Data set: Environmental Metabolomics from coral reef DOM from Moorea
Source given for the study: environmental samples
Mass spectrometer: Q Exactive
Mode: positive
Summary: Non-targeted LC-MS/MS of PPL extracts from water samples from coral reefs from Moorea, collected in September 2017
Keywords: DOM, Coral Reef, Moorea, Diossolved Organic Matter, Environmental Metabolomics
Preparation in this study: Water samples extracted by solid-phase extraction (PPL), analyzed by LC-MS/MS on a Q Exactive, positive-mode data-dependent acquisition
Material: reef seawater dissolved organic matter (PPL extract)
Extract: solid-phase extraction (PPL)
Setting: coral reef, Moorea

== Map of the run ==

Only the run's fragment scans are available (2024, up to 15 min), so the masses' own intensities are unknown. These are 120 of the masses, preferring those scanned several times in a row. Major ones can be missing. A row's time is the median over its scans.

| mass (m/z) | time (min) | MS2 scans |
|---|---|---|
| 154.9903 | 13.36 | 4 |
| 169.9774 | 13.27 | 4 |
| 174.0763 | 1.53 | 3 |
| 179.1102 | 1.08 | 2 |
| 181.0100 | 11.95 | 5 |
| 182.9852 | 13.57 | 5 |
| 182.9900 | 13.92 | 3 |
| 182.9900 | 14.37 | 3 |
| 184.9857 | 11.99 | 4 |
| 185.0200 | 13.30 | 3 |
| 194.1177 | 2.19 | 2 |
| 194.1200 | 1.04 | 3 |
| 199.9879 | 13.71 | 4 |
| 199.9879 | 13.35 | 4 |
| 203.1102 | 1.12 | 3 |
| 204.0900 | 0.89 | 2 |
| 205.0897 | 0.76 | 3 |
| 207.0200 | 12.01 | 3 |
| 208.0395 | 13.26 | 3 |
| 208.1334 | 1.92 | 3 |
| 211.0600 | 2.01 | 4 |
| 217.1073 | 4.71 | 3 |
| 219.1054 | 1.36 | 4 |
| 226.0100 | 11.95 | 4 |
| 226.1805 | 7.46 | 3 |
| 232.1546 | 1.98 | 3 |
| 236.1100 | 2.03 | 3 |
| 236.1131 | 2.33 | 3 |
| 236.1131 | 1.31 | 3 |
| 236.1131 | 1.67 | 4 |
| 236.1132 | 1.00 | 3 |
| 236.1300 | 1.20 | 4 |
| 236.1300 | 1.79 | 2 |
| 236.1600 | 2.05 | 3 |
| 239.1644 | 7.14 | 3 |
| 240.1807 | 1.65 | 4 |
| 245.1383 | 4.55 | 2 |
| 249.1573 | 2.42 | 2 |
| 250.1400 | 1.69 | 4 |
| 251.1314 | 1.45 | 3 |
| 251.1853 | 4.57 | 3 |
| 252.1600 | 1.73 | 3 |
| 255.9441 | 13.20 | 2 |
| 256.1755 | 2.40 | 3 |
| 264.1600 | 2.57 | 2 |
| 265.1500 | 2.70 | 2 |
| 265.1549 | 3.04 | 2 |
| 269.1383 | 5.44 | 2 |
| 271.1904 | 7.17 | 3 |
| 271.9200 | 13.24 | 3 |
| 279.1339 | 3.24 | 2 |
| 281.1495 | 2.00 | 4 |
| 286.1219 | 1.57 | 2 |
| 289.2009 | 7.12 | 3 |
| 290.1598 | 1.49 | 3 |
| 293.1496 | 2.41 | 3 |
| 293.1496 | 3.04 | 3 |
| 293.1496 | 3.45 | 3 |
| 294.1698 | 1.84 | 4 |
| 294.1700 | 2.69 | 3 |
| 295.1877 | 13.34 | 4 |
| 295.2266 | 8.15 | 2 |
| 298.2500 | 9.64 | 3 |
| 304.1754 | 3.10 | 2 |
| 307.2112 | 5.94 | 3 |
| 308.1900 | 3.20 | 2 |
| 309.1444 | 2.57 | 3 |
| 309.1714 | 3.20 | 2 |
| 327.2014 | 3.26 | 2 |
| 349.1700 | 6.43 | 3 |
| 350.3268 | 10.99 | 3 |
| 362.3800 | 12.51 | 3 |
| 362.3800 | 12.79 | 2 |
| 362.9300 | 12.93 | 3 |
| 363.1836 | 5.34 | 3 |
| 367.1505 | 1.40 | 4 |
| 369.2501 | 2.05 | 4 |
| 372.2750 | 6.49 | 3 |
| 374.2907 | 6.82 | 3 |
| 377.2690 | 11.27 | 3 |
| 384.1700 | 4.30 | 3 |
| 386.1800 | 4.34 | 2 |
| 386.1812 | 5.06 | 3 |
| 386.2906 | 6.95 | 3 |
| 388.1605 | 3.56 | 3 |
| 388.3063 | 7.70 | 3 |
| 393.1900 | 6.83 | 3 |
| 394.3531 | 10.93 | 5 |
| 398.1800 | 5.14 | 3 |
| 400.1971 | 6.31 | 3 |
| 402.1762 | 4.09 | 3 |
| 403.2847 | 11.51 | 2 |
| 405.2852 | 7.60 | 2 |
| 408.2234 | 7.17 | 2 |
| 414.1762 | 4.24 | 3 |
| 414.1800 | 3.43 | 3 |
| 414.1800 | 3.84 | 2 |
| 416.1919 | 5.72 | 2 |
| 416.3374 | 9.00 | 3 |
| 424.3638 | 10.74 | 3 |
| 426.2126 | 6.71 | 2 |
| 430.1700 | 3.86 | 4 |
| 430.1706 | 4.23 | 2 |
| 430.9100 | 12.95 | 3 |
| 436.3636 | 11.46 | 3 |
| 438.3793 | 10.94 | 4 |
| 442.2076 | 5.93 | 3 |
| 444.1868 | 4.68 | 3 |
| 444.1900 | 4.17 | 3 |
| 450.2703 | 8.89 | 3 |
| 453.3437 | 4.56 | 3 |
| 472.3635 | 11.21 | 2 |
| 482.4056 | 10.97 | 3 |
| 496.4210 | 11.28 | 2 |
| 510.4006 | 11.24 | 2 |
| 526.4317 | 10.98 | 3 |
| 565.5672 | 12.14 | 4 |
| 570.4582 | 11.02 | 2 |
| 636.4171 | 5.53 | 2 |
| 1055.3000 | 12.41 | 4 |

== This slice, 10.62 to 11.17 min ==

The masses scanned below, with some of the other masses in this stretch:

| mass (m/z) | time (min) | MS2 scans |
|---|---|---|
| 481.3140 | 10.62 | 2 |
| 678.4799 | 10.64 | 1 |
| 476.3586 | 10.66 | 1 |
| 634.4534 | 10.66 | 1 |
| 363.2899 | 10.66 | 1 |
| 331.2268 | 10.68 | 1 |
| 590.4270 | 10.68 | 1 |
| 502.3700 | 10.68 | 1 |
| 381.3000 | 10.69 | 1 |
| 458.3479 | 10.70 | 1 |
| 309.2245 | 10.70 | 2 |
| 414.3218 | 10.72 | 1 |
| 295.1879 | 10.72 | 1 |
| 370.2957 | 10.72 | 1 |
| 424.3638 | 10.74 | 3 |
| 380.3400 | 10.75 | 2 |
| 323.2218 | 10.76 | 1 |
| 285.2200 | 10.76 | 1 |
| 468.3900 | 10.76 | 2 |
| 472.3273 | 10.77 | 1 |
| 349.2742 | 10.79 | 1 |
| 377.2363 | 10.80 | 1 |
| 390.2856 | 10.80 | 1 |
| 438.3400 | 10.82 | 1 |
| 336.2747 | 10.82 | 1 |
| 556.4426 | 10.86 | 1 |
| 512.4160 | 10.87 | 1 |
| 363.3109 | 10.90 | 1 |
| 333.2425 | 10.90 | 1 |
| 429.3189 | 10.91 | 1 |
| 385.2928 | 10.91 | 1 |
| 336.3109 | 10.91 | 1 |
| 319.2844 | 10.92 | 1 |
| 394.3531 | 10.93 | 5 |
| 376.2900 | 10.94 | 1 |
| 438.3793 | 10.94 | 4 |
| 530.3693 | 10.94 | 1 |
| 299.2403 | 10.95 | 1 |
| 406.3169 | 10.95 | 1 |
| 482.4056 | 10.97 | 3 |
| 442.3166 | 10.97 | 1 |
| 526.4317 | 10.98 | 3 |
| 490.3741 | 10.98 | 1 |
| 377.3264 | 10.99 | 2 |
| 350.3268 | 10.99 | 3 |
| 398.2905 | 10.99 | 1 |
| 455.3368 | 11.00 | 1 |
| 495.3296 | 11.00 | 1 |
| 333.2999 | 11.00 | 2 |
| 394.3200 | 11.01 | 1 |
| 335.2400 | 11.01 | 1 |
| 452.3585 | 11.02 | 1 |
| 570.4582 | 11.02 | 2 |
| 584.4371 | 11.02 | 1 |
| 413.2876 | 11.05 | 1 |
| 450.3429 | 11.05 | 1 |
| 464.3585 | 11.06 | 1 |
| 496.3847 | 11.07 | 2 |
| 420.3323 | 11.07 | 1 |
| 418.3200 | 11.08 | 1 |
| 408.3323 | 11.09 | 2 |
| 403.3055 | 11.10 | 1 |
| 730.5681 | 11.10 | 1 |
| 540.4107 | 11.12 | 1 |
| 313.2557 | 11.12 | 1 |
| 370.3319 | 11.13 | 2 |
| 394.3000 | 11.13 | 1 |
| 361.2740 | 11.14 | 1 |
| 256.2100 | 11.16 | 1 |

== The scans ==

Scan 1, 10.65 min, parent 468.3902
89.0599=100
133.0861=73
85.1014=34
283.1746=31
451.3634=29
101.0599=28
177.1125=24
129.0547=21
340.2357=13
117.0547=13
Likely formula C24H50O7 ([M+NH4]+, ion C24H54NO7+). Confidence 0.79.
Structure candidates for C24H50O7 [M+NH4]+, most likely first:
- 38% Hexaethylene glycol monododecyl ether, CCCCCCCCCCCCOCCOCCOCCOCCOCCOCCO
- 5% CCCCCCCCCCC(C)OCCOCCOCCOCCOCCOCCO (in silico)
- 57% none of these
Annotated peaks:
- 85.1014 C6H13+
- 101.0599 C5H9O2+
- 117.0547 C5H9O3+
- 129.0547 C6H9O3+
- 283.1746 C12H27O7+
- 451.3634 C24H51O7+ (loss of NH3)

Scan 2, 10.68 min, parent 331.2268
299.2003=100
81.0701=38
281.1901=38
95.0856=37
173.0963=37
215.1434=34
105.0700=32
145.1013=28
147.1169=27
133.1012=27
Composition C21H31O3+; not identified further. Confidence 1.00.
Structure candidates for C21H30O3 [M+H]+, most likely first:
- 7% CCCCCC=CC=C1C=CC(=O)C1CC=CCCCC(=O)OC
- 4% CCC=CC=COC=CC=CCC=CCC=CCCCC(=O)OC
- 3% CCC=CCCCC=C1C(=O)C=CC1CC=CCCCC(=O)OC
- 86% none of these
Annotated peaks:
- 81.0701 C6H9+
- 95.0856 C7H11+
- 105.0700 C8H9+
- 133.1012 C10H13+
- 145.1013 C11H13+
- 147.1169 C11H15+
- 173.0963 C12H13O+
- 215.1434 C15H19O+
- 281.1901 C20H25O+
- 299.2003 C20H27O2+ (loss of CH4O)

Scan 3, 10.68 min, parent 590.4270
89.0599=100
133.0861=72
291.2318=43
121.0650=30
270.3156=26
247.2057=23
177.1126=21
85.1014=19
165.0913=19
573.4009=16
Composition C31H60NO9+; not identified further. Confidence 1.00.
Annotated peaks:
- 85.1014 C6H13+
- 121.0650 C8H9O+
- 165.0913 C10H13O2+
- 247.2057 C17H27O+
- 270.3156 C18H40N+
- 291.2318 C19H31O2+
- 573.4009 C31H57O9+ (loss of NH3)

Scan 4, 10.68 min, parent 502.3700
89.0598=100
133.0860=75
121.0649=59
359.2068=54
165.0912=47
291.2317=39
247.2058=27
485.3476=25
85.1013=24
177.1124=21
Low-mass fragments fit 133.0860 C6H13O3+, 121.0649 C8H9O+, 89.0598 C4H9O2+, 85.1013 C6H13+. Commonly read as 133.0860 (polyethylene glycol unit), 89.0598 (polyethylene glycol unit), though other structures fit. Formula: undetermined. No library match.

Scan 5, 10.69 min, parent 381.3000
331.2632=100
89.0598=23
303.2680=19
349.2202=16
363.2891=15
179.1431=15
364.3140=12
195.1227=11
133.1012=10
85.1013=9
Composition C23H41O4+; not identified further. Confidence 1.00.
Annotated peaks:
- 85.1013 C6H13+
- 133.1012 C10H13+
- 179.1431 C12H19O+
- 303.2680 C21H35O+ (loss of C2H6O3)
- 331.2632 C22H35O2+
- 363.2891 C23H39O3+ (loss of H2O)

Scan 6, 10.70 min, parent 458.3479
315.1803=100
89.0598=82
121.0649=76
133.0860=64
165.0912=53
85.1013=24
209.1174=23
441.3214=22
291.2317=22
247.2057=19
Likely formula C25H44O6 ([M+NH4]+, ion C25H48NO6+). Confidence 1.00.
Structure candidates for C25H44O6 [M+NH4]+, most likely first:
- 28% CCCCCCC(C)(C)c1ccc(OCCOCCOCCOCCOCCO)cc1
- 14% CCCCCCCCCc1ccc(OCCOCCOCCOCCOCCO)cc1
- 58% none of these
Annotated peaks:
- 85.1013 C6H13+
- 121.0649 C8H9O+
- 165.0912 C10H13O2+
- 209.1174 C12H17O3+
- 247.2057 C17H27O+
- 315.1803 C16H27O6+
- 441.3214 C25H45O6+ (loss of NH3)

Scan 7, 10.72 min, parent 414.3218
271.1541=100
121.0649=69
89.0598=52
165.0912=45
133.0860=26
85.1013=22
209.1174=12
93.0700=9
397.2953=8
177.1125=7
Likely formula C23H40O5 ([M+NH4]+, ion C23H44NO5+). Confidence 1.00.
Annotated peaks:
- 85.1013 C6H13+
- 93.0700 C7H9+
- 121.0649 C8H9O+
- 165.0912 C10H13O2+
- 209.1174 C12H17O3+
- 271.1541 C14H23O5+
- 397.2953 C23H41O5+ (loss of NH3)

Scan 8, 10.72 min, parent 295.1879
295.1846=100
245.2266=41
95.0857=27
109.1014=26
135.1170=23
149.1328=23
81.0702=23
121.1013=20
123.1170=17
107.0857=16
Likely formula C15H28O4 ([M+Na]+, ion C15H28NaO4+). This ion alone may not settle the call. Confidence 0.89.
Annotated peaks:
- 81.0702 C6H9+
- 95.0857 C7H11+
- 107.0857 C8H11+
- 109.1014 C8H13+
- 121.1013 C9H13+
- 123.1170 C9H15+
- 135.1170 C10H15+
- 149.1328 C11H17+

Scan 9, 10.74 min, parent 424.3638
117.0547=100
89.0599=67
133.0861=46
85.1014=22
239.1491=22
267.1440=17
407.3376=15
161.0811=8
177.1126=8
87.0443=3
[M+NH4]+ of C22H46O6; probably Laureth-5, CCCCCCCCCCCCOCCOCCOCCOCCOCCO or a near isomer. Confidence 0.90.
Structure candidates for C22H46O6 [M+NH4]+, most likely first:
- 48% Laureth-5, CCCCCCCCCCCCOCCOCCOCCOCCOCCO
- 4% CCCCCCCC(C)CCCOCCOCCOCCOCCOCCO
- 3% CCCCCCC(C)CCCCOCCOCCOCCOCCOCCO
- 45% none of these
Annotated peaks:
- 85.1014 C6H13+
- 117.0547 C5H9O3+
- 161.0811 C7H13O4+
- 239.1491 C10H23O6+
- 407.3376 C22H47O6+ (loss of NH3)

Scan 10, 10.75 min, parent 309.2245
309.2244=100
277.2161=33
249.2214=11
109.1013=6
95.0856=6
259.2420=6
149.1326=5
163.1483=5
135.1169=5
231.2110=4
Low-mass fragments fit 163.1483 C12H19+, 149.1326 C11H17+, 135.1169 C10H15+, 109.1013 C8H13+, 95.0856 C7H11+. Formula: undetermined. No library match.

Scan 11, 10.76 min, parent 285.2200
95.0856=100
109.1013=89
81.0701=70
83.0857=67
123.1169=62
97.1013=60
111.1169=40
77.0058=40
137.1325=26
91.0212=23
Low-mass fragments fit 137.1325 C10H17+, 123.1169 C9H15+, 111.1169 C8H15+, 109.1013 C8H13+, 97.1013 C7H13+, 95.0856 C7H11+, 83.0857 C6H11+, 81.0701 C6H9+. Formula: undetermined. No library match.

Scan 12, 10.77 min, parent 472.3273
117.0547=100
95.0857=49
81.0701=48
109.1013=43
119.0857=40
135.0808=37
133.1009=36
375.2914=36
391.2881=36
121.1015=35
Best ion formula, uncertain: C25H46NO7+. Confidence 0.57.
Annotated peaks:
- 81.0701 C6H9+
- 95.0857 C7H11+
- 109.1013 C8H13+
- 117.0547 C5H9O3+
- 119.0857 C9H11+
- 121.1015 C9H13+
- 133.1009 C10H13+
- 135.0808 C9H11O+

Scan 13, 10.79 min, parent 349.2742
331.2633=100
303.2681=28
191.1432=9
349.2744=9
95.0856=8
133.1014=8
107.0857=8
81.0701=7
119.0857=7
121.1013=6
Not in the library, but it fragments like 6-Oxocativic acid (CC1=CC(=O)C2C(C)(C)CCCC2(C)C1CCC(C)CC(=O)O) offset by +28.0313 = +C2H4. That gives C22H36O3 ([M+H]+). The formula is firmer than the structure.
Annotated peaks:
- 81.0701 C6H9+
- 95.0856 C7H11+
- 107.0857 C8H11+
- 119.0857 C9H11+
- 121.1013 C9H13+
- 133.1014 C10H13+
- 191.1432 C13H19O+
- 303.2681 C21H35O+ (loss of CH2O2)
- 331.2633 C22H35O2+ (loss of H2O)
- 349.2744 C22H37O3+ (precursor)

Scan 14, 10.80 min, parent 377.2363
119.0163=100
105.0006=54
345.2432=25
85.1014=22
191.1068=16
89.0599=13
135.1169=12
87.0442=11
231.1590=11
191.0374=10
Likely formula C19H36O5S ([M+H]+, ion C19H37O5S+). This scan alone may not settle the call. Confidence 0.84.
Annotated peaks:
- 85.1014 C6H13+
- 87.0442 C4H7O2+
- 105.0006 C3H5O2S+
- 119.0163 C4H7O2S+
- 135.1169 C10H15+
- 191.0374 C7H11O4S+
- 191.1068 C12H15O2+
- 231.1590 C12H23O4+

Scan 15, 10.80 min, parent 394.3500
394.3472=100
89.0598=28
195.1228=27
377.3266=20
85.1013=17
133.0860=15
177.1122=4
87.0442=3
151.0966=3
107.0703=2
Low-mass fragments fit 151.0966 C6H15O4+, 133.0860 C6H13O3+, 107.0703 C4H11O3+, 89.0598 C4H9O2+, 87.0442 C4H7O2+, 85.1013 C6H13+. Commonly read as 133.0860 (polyethylene glycol unit), 89.0598 (polyethylene glycol unit), though other structures fit. Formula: undetermined. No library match.

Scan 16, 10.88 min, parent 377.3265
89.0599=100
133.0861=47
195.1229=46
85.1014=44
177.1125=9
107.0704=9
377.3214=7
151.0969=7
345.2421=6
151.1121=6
Tentatively 2-[2-[2-(2-tridecoxyethoxy)ethoxy]ethoxy]ethanol, CCCCCCCCCCCCCOCCOCCOCCOCCO or a related isomer (C21H44O5, [M+H]+). Confidence 0.61. Class: Organooxygen compounds.
Annotated peaks:
- 85.1014 C6H13+
- 107.0704 C4H11O3+
- 151.0969 C6H15O4+
- 151.1121 C10H15O+
- 195.1229 C8H19O5+

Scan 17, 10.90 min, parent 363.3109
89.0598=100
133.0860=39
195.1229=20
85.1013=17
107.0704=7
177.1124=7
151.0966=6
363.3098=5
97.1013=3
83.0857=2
Tentatively 3,6,9,12-Tetraoxatetracosan-1-ol, CCCCCCCCCCCCOCCOCCOCCOCCO or a related isomer (C20H42O5, [M+H]+). Confidence 0.58.
Structure candidates for C20H42O5 [M+H]+, most likely first:
- 30% 3,6,9,12-Tetraoxatetracosan-1-ol, CCCCCCCCCCCCOCCOCCOCCOCCO
- 3% 2-[2-[2-[2-(3-methylundecoxy)ethoxy]ethoxy]ethoxy]ethanol, CCCCCCCCC(C)CCOCCOCCOCCOCCO
- 67% none of these
Annotated peaks:
- 85.1013 C6H13+
- 107.0704 C4H11O3+
- 151.0966 C6H15O4+
- 195.1229 C8H19O5+
- 363.3098 C20H43O5+ (precursor)

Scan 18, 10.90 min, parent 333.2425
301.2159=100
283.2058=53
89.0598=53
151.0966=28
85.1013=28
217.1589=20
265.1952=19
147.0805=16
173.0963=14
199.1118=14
Likely formula C21H32O3 ([M+H]+, ion C21H33O3+). Confidence 0.87.
Structure candidates, most likely first:
- 5% CCCCCCC=CC1=C(CC=CCCCC(=O)OC)C(=O)CC1 as [M+H]+ (in silico)
- 4% CCCCCC=CC=C1C(=O)C=CC1CCCCCCC(=O)OC as [M+H]+
- 3% Prostaglandin A1 methyl ester, CCCCCC(O)C=CC1C=CC(=O)C1CCCCCCC(=O)OC as [M+H-H2O]+
- 88% none of these
Annotated peaks:
- 85.1013 C6H13+
- 147.0805 C10H11O+
- 173.0963 C12H13O+
- 217.1589 C15H21O+
- 265.1952 C20H25+
- 283.2058 C20H27O+
- 301.2159 C20H29O2+ (loss of CH4O)

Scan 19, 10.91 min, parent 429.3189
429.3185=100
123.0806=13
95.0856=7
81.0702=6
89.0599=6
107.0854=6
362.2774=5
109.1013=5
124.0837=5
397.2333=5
Likely formula C22H46O6 ([M+Na]+, ion C22H46NaO6+). This ion alone may not settle the call. Confidence 0.89.
Annotated peaks:
- 81.0702 C6H9+
- 95.0856 C7H11+
- 107.0854 C8H11+
- 109.1013 C8H13+
- 123.0806 C8H11O+
- 429.3185 C22H46NaO6+ (precursor)

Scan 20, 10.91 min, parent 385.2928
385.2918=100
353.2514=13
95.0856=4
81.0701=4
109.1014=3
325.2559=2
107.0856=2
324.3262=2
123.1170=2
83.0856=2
Appears at about the same time as scan 17, and together they fit one molecule, C20H42O5, as [M+H]+ there and [M+Na]+ here. The ion is then C20H42NaO5+.
Annotated peaks:
- 81.0701 C6H9+
- 83.0856 C6H11+
- 95.0856 C7H11+
- 107.0856 C8H11+
- 109.1014 C8H13+
- 123.1170 C9H15+
- 385.2918 C20H42NaO5+ (precursor)

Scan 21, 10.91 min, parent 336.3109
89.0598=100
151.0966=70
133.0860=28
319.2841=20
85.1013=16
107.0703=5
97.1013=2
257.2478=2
[M+NH4]+ of C18H38O4; probably Triethylene Glycol Monododecyl Ether, CCCCCCCCCCCCOCCOCCOCCO or a near isomer. Confidence 0.72. Class: Organooxygen compounds.
Annotated peaks:
- 85.1013 C6H13+
- 107.0703 C4H11O3+
- 151.0966 C6H15O4+
- 319.2841 C18H39O4+ (loss of NH3)

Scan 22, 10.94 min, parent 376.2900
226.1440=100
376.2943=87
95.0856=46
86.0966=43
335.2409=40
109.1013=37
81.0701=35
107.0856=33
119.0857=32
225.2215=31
Low-mass fragments fit 119.0857 C9H11+, 109.1013 C8H13+, 107.0856 C8H11+, 95.0856 C7H11+, 86.0966 C5H12N+, 81.0701 C6H9+. Commonly read as 86.0966 (leucine or isoleucine immonium), though other structures fit. Formula: undetermined. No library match.

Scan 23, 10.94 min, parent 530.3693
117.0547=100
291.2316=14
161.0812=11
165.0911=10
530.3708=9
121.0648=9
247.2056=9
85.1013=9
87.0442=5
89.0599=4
Tentatively CCCCCCCCCc1ccc(OCCOCCOCCOCCOCCOCC(=O)OC)cc1 or a related isomer (C28H48O8, [M+NH4]+). Confidence 0.51.
Structure candidates for C28H48O8 [M+NH4]+, most likely first:
- 27% CCCCCCCCCc1ccc(OCCOCCOCCOCCOCCOCC(=O)OC)cc1
- 9% CCCCCCC(C)(C)c1ccc(OCCOCCOCCOCCOCCOCC(=O)OC)cc1 (in silico)
- 64% none of these
Annotated peaks:
- 85.1013 C6H13+
- 87.0442 C4H7O2+
- 117.0547 C5H9O3+
- 121.0648 C8H9O+
- 161.0812 C7H13O4+
- 165.0911 C10H13O2+
- 247.2056 C17H27O+
- 291.2316 C19H31O2+
- 530.3708 C28H52NO8+ (precursor)

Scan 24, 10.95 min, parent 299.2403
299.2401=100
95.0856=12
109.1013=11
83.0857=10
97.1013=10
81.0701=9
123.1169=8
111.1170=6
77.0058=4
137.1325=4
Likely formula C18H34OS ([M+H]+, ion C18H35OS+). Confidence 0.91.
Annotated peaks:
- 77.0058 C2H5OS+
- 81.0701 C6H9+
- 83.0857 C6H11+
- 95.0856 C7H11+
- 97.1013 C7H13+
- 109.1013 C8H13+
- 111.1170 C8H15+
- 123.1169 C9H15+
- 137.1325 C10H17+
- 299.2401 C18H35OS+ (precursor)

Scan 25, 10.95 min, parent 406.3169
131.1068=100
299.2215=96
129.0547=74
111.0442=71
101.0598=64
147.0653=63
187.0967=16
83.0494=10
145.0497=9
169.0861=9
Likely formula C21H40O6 ([M+NH4]+, ion C21H44NO6+). Confidence 0.98.
Annotated peaks:
- 83.0494 C5H7O+
- 101.0598 C5H9O2+
- 111.0442 C6H7O2+
- 129.0547 C6H9O3+
- 131.1068 C7H15O2+
- 145.0497 C6H9O4+
- 147.0653 C6H11O4+
- 169.0861 C9H13O3+
- 187.0967 C9H15O4+

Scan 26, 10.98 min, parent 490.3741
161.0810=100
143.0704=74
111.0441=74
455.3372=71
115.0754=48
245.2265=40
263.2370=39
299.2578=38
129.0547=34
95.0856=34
Tentatively CCCCCCCCC(O)C(CCCCCCCC(=O)OCC)OC(=O)CCCCC(=O)O or a related isomer (C26H48O7, [M+NH4]+). Confidence 0.50.
Annotated peaks:
- 95.0856 C7H11+
- 111.0441 C6H7O2+
- 115.0754 C6H11O2+
- 129.0547 C6H9O3+
- 143.0704 C7H11O3+
- 161.0810 C7H13O4+
- 245.2265 C18H29+
- 263.2370 C18H31O+
- 299.2578 C18H35O3+
- 455.3372 C26H47O6+ (loss of H2O + NH3)

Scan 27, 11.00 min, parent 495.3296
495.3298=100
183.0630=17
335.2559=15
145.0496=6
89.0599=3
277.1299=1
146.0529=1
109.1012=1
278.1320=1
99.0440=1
Appears at about the same time as scan 26, and together they fit one molecule, C26H48O7, as [M+NH4]+ there and [M+Na]+ here. So this ion is probably C26H48NaO7+.
Annotated peaks:
- 99.0440 C5H7O2+
- 109.1012 C8H13+
- 145.0496 C6H9O4+
- 183.0630 C7H12NaO4+
- 335.2559 C19H36NaO3+
- 495.3298 C26H48NaO7+ (precursor)

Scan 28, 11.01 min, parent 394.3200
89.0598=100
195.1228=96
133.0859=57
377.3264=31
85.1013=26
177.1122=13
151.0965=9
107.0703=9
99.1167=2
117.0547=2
Low-mass fragments fit 151.0965 C6H15O4+, 133.0859 C6H13O3+, 107.0703 C4H11O3+, 89.0598 C4H9O2+, 85.1013 C6H13+. Commonly read as 133.0859 (polyethylene glycol unit), 89.0598 (polyethylene glycol unit), though other structures fit. Formula: undetermined. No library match.

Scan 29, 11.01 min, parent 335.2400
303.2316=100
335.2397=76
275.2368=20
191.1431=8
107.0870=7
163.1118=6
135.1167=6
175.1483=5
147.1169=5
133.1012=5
Low-mass fragments fit 163.1118 C11H15O+, 147.1169 C11H15+, 135.1167 C10H15+. Formula: undetermined. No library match.

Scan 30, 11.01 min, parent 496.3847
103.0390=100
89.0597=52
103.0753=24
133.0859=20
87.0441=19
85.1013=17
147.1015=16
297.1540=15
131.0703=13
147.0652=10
Likely formula C25H50O8 ([M+NH4]+, ion C25H54NO8+). Confidence 0.99.
Structure candidates for C25H50O8 [M+NH4]+, most likely first:
- 28% CCCCCCCCCCCCCOCCOCCOCCOCCOCCOCC(=O)O
- 72% none of these
Annotated peaks:
- 85.1013 C6H13+
- 87.0441 C4H7O2+
- 89.0597 C4H9O2+
- 103.0390 C4H7O3+
- 103.0753 C5H11O2+
- 131.0703 C6H11O3+
- 133.0859 C6H13O3+
- 147.0652 C6H11O4+
- 147.1015 C7H15O3+
- 297.1540 C12H25O8+

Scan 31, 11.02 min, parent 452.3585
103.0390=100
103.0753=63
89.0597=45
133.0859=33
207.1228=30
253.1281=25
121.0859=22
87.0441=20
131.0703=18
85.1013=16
Tentatively CCCCCCCCCCCCCOCCOCCOCCOCCOCC(=O)O or a related isomer (C23H46O7, [M+NH4]+). Confidence 0.57.
Annotated peaks:
- 85.1013 C6H13+
- 87.0441 C4H7O2+
- 89.0597 C4H9O2+
- 103.0390 C4H7O3+
- 103.0753 C5H11O2+
- 121.0859 C5H13O3+
- 131.0703 C6H11O3+
- 133.0859 C6H13O3+
- 207.1228 C9H19O5+
- 253.1281 C10H21O7+

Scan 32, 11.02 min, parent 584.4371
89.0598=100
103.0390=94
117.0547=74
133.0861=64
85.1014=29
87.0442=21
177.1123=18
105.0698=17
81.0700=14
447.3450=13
Likely formula C29H58O10 ([M+NH4]+, ion C29H62NO10+). Confidence 0.86. Class: Carboxylic acids and derivatives.
Structure candidates for C29H58O10 [M+NH4]+, most likely first:
- 41% CCCCCCCCCCCCCOCCOCCOCCOCCOCCOCCOCCOCC(=O)O
- 59% none of these
Annotated peaks:
- 81.0700 C6H9+
- 85.1014 C6H13+
- 87.0442 C4H7O2+
- 89.0598 C4H9O2+
- 103.0390 C4H7O3+
- 105.0698 C8H9+
- 117.0547 C5H9O3+
- 133.0861 C6H13O3+
- 177.1123 C8H17O4+

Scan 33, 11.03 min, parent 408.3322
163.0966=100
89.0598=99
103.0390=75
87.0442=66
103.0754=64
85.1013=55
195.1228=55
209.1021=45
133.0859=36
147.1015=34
Likely formula C21H42O6 ([M+NH4]+, ion C21H46NO6+). Confidence 0.89.
Structure candidates for C21H42O6 [M+NH4]+, most likely first:
- 13% 2-[2-[2-(2-tridecoxyethoxy)ethoxy]ethoxy]acetic acid, CCCCCCCCCCCCCOCCOCCOCCOCC(=O)O
- 87% none of these
Annotated peaks:
- 85.1013 C6H13+
- 87.0442 C4H7O2+
- 103.0390 C4H7O3+
- 103.0754 C5H11O2+
- 147.1015 C7H15O3+
- 163.0966 C7H15O4+
- 195.1228 C8H19O5+
- 209.1021 C8H17O6+

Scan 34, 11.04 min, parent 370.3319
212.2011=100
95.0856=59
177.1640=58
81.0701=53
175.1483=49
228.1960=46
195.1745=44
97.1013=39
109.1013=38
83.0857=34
Best ion formula, uncertain: C22H44NO3+. Confidence 0.88.
Annotated peaks:
- 81.0701 C6H9+
- 83.0857 C6H11+
- 95.0856 C7H11+
- 97.1013 C7H13+
- 109.1013 C8H13+
- 175.1483 C13H19+
- 177.1640 C13H21+
- 195.1745 C13H23O+
- 212.2011 C13H26NO+
- 228.1960 C13H26NO2+

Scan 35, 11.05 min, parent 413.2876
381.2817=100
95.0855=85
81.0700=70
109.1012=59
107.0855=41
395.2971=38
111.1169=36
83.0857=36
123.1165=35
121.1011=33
Comes out with scan 33, and the two masses fit one molecule, C21H42O6, as [M+NH4]+ there and [M+Na]+ here. Without that clue: Low-mass fragments fit 123.1165 C9H15+, 121.1011 C9H13+, 111.1169 C8H15+, 109.1012 C8H13+, 107.0855 C8H11+, 95.0855 C7H11+, 83.0857 C6H11+, 81.0700 C6H9+. Formula: undetermined. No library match.

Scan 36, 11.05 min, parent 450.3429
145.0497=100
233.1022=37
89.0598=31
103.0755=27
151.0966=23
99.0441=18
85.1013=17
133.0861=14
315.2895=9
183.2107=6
Likely formula C23H44O7 ([M+NH4]+, ion C23H48NO7+). Confidence 1.00.
Structure candidates for C23H44O7 [M+NH4]+, most likely first:
- 21% CCCCCCCCCCCCCOCCOCCOCCOC(=O)CCC(=O)O (in silico)
- 79% none of these
Annotated peaks:
- 85.1013 C6H13+
- 89.0598 C4H9O2+
- 99.0441 C5H7O2+
- 103.0755 C5H11O2+
- 133.0861 C6H13O3+
- 145.0497 C6H9O4+
- 151.0966 C6H15O4+
- 183.2107 C13H27+
- 233.1022 C10H17O6+
- 315.2895 C19H39O3+

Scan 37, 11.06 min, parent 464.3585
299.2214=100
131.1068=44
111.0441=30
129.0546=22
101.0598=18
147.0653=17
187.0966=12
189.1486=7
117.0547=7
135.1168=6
Likely formula C24H46O7 ([M+NH4]+, ion C24H50NO7+). Confidence 0.89.
Annotated peaks:
- 101.0598 C5H9O2+
- 111.0441 C6H7O2+
- 117.0547 C5H9O3+
- 129.0546 C6H9O3+
- 131.1068 C7H15O2+
- 135.1168 C10H15+
- 147.0653 C6H11O4+
- 187.0966 C9H15O4+
- 189.1486 C10H21O3+

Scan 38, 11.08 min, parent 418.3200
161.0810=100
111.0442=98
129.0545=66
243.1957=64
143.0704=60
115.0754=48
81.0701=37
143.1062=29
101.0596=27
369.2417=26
Low-mass fragments fit 161.0810 C7H13O4+, 143.0704 C7H11O3+, 129.0545 C6H9O3+, 115.0754 C6H11O2+, 111.0442 C6H7O2+, 101.0596 C5H9O2+, 81.0701 C6H9+. Formula: undetermined. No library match.

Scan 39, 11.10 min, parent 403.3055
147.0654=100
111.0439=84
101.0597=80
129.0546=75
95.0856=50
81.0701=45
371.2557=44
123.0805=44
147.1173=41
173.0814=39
Best ion formula, uncertain: C22H43O6+. Confidence 0.85.
Structure candidates for C22H42O6 [M+H]+, most likely first:
- 9% Span 40, CCCCCCCCCCCCCCCC(=O)OCC(O)C1OCC(O)C1O
- 6% bis[2-(2-ethylbutoxy)ethyl] hexanedioate, CCC(CC)COCCOC(=O)CCCCC(=O)OCCOCC(CC)CC
- 3% bis(2-hexoxyethyl) hexanedioate, CCCCCCOCCOC(=O)CCCCC(=O)OCCOCCCCCC
- 82% none of these
Annotated peaks:
- 81.0701 C6H9+
- 95.0856 C7H11+
- 101.0597 C5H9O2+
- 111.0439 C6H7O2+
- 123.0805 C8H11O+
- 129.0546 C6H9O3+
- 147.0654 C6H11O4+
- 147.1173 C11H15+
- 173.0814 C8H13O4+

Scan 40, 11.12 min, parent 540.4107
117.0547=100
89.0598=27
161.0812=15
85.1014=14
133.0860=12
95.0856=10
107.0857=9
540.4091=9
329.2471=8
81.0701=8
Tentatively CCCCCCCCCCCCOCCOCCOCCOCCOCCOCCOCC(=O)OC or a related isomer (C27H54O9, [M+NH4]+). Confidence 0.51.
Annotated peaks:
- 81.0701 C6H9+
- 85.1014 C6H13+
- 89.0598 C4H9O2+
- 95.0856 C7H11+
- 107.0857 C8H11+
- 117.0547 C5H9O3+
- 133.0860 C6H13O3+
- 161.0812 C7H13O4+
- 540.4091 C27H58NO9+ (precursor)

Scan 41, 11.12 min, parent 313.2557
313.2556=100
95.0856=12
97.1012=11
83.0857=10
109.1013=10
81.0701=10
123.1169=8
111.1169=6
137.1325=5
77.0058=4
Best ion formula, uncertain: C19H37OS+. Confidence 0.85.
Annotated peaks:
- 77.0058 C2H5OS+
- 81.0701 C6H9+
- 83.0857 C6H11+
- 95.0856 C7H11+
- 97.1012 C7H13+
- 109.1013 C8H13+
- 111.1169 C8H15+
- 123.1169 C9H15+
- 137.1325 C10H17+
- 313.2556 C19H37OS+ (precursor)

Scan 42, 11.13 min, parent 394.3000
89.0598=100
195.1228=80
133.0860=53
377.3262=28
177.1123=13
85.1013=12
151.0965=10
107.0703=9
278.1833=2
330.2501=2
Low-mass fragments fit 151.0965 C6H15O4+, 133.0860 C6H13O3+, 107.0703 C4H11O3+, 89.0598 C4H9O2+, 85.1013 C6H13+. Commonly read as 133.0860 (polyethylene glycol unit), 89.0598 (polyethylene glycol unit), though other structures fit. Formula: undetermined. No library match.

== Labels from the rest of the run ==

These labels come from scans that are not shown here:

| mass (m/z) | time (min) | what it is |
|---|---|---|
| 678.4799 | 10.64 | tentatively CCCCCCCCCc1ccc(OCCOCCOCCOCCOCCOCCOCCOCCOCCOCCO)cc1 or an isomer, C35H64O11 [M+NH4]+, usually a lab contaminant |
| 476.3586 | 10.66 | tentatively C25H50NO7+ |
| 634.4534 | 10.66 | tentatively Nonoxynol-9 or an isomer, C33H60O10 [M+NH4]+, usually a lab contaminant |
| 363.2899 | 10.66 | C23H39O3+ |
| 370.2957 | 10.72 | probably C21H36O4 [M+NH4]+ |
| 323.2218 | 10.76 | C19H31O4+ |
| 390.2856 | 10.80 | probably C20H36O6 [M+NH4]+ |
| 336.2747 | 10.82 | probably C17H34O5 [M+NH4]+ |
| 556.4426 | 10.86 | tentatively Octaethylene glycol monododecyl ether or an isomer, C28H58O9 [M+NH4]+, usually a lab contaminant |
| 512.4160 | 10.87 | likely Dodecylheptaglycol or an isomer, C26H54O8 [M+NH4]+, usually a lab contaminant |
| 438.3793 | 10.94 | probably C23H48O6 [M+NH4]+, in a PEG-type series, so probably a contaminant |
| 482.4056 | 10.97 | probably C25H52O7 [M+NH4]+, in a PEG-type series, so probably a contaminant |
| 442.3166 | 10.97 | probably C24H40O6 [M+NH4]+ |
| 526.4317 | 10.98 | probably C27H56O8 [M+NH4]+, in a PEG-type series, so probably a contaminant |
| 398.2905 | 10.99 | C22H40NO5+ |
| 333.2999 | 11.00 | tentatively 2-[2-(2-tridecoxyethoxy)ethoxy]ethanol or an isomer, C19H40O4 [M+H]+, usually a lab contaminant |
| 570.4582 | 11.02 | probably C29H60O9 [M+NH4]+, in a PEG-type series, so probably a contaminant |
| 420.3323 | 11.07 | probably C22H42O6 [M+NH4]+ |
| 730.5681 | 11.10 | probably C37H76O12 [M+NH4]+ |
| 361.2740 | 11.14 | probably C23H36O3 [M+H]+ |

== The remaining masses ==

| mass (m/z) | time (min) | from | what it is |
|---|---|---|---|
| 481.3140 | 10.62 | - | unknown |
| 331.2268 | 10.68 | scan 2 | C21H31O3+ |
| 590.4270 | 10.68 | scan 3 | C31H60NO9+ |
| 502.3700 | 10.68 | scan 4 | unknown |
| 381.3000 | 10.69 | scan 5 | C23H41O4+ |
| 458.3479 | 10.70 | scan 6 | probably C25H44O6 [M+NH4]+ |
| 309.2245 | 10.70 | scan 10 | unknown |
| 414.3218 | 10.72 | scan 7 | probably C23H40O5 [M+NH4]+ |
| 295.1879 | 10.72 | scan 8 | probably C15H28O4 [M+Na]+ |
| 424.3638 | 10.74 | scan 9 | likely Laureth-5 or an isomer, C22H46O6 [M+NH4]+, usually a lab contaminant |
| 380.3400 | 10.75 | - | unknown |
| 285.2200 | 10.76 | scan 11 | unknown |
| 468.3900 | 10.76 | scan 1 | probably C24H50O7 [M+NH4]+ |
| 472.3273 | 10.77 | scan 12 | tentatively C25H46NO7+ |
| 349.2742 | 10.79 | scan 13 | probably C22H36O3 [M+H]+ |
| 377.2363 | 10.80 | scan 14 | probably C19H36O5S [M+H]+ |
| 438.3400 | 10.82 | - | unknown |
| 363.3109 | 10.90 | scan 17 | tentatively 3,6,9,12-Tetraoxatetracosan-1-ol or an isomer, C20H42O5 [M+H]+, usually a lab contaminant |
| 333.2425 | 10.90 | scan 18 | probably C21H32O3 [M+H]+ |
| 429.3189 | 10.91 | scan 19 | probably C22H46O6 [M+Na]+ |
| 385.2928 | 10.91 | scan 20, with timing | probably [M+Na]+ of the molecule that gives 363.3109 (tentatively 3,6,9,12-Tetraoxatetracosan-1-ol or an isomer), usually a lab contaminant |
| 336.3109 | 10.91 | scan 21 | likely Triethylene Glycol Monododecyl Ether or an isomer, C18H38O4 [M+NH4]+, usually a lab contaminant |
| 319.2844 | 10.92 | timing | probably [M+H]+ of the molecule that gives 336.3109 (likely Triethylene Glycol Monododecyl Ether or an isomer), usually a lab contaminant |
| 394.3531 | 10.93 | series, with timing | probably [M+NH4]+ of the molecule that gives 377.3264 (C21H44O5), usually a lab contaminant |
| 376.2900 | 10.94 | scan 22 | unknown |
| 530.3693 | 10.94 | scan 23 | tentatively CCCCCCCCCc1ccc(OCCOCCOCCOCCOCCOCC(=O)OC)cc1 or an isomer, C28H48O8 [M+NH4]+, usually a lab contaminant |
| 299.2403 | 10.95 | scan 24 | probably C18H34OS [M+H]+ |
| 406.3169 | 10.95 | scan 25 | probably C21H40O6 [M+NH4]+ |
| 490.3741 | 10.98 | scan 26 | tentatively CCCCCCCCC(O)C(CCCCCCCC(=O)OCC)OC(=O)CCCCC(=O)O or an isomer, C26H48O7 [M+NH4]+ |
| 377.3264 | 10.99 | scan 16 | tentatively 2-[2-[2-(2-tridecoxyethoxy)ethoxy]ethoxy]ethanol or an isomer, C21H44O5 [M+H]+, usually a lab contaminant |
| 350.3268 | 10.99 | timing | probably [M+NH4]+ of the molecule that gives 333.2999 (tentatively 2-[2-(2-tridecoxyethoxy)ethoxy]ethanol or an isomer), usually a lab contaminant |
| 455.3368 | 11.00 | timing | probably [M+H-H2O]+ of the molecule that gives 490.3741 (C26H48O7) |
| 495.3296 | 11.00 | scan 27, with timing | probably [M+Na]+ of the molecule that gives 490.3741 (C26H48O7) |
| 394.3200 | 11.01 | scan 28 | unknown |
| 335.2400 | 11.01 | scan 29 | unknown |
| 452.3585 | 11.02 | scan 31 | tentatively CCCCCCCCCCCCCOCCOCCOCCOCCOCC(=O)O or an isomer, C23H46O7 [M+NH4]+, usually a lab contaminant |
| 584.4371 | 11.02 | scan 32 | probably C29H58O10 [M+NH4]+, in a PEG-type series, so probably a contaminant |
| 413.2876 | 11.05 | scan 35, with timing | probably [M+Na]+ of the molecule that gives 408.3323 (C21H42O6), in a PEG-type series, so probably a contaminant |
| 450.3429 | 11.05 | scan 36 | probably C23H44O7 [M+NH4]+ |
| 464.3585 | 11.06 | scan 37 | probably C24H46O7 [M+NH4]+ |
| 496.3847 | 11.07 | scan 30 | probably C25H50O8 [M+NH4]+, in a PEG-type series, so probably a contaminant |
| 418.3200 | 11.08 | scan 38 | unknown |
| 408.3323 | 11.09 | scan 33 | probably C21H42O6 [M+NH4]+, in a PEG-type series, so probably a contaminant |
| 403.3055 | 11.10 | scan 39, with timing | probably [M+H]+ of the molecule that gives 420.3323 (C22H42O6) |
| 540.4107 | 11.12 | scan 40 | tentatively CCCCCCCCCCCCOCCOCCOCCOCCOCCOCCOCC(=O)OC or an isomer, C27H54O9 [M+NH4]+, usually a lab contaminant |
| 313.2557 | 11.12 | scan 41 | tentatively C19H37OS+ |
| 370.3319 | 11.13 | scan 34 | tentatively C22H44NO3+ |
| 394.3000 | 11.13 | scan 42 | unknown |
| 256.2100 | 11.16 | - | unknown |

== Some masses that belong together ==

- At 10.90 min, 2 masses probably come from one molecule, tentatively 3,6,9,12-Tetraoxatetracosan-1-ol or an isomer (C20H42O5), usually a lab contaminant: 363.3109 [M+H]+ and 385.2928 [M+Na]+.
- At 10.91 min, 2 masses probably come from one molecule, likely Triethylene Glycol Monododecyl Ether or an isomer (C18H38O4), usually a lab contaminant: 336.3109 [M+NH4]+ and 319.2844 [M+H]+.
- At 10.98 min, 3 masses probably come from one molecule, tentatively CCCCCCCCC(O)C(CCCCCCCC(=O)OCC)OC(=O)CCCCC(=O)O or an isomer (C26H48O7): 490.3741 [M+NH4]+, 495.3296 [M+Na]+ and 455.3368 [M+H-H2O]+.
- At 10.99 min, 2 masses probably come from one molecule, tentatively 2-[2-[2-(2-tridecoxyethoxy)ethoxy]ethoxy]ethanol or an isomer (C21H44O5), usually a lab contaminant: 377.3264 [M+H]+ and 394.3531 [M+NH4]+.
- At 11.00 min, 2 masses probably come from one molecule, tentatively 2-[2-(2-tridecoxyethoxy)ethoxy]ethanol or an isomer (C19H40O4), usually a lab contaminant: 333.2999 [M+H]+ and 350.3268 [M+NH4]+.
- At 11.07 min, 2 masses probably come from one molecule, C22H42O6: 420.3323 [M+NH4]+ and 403.3055 [M+H]+.
- At 11.09 min, 2 masses probably come from one molecule, C21H42O6, in a PEG-type series, so probably a contaminant: 408.3323 [M+NH4]+ and 413.2876 [M+Na]+.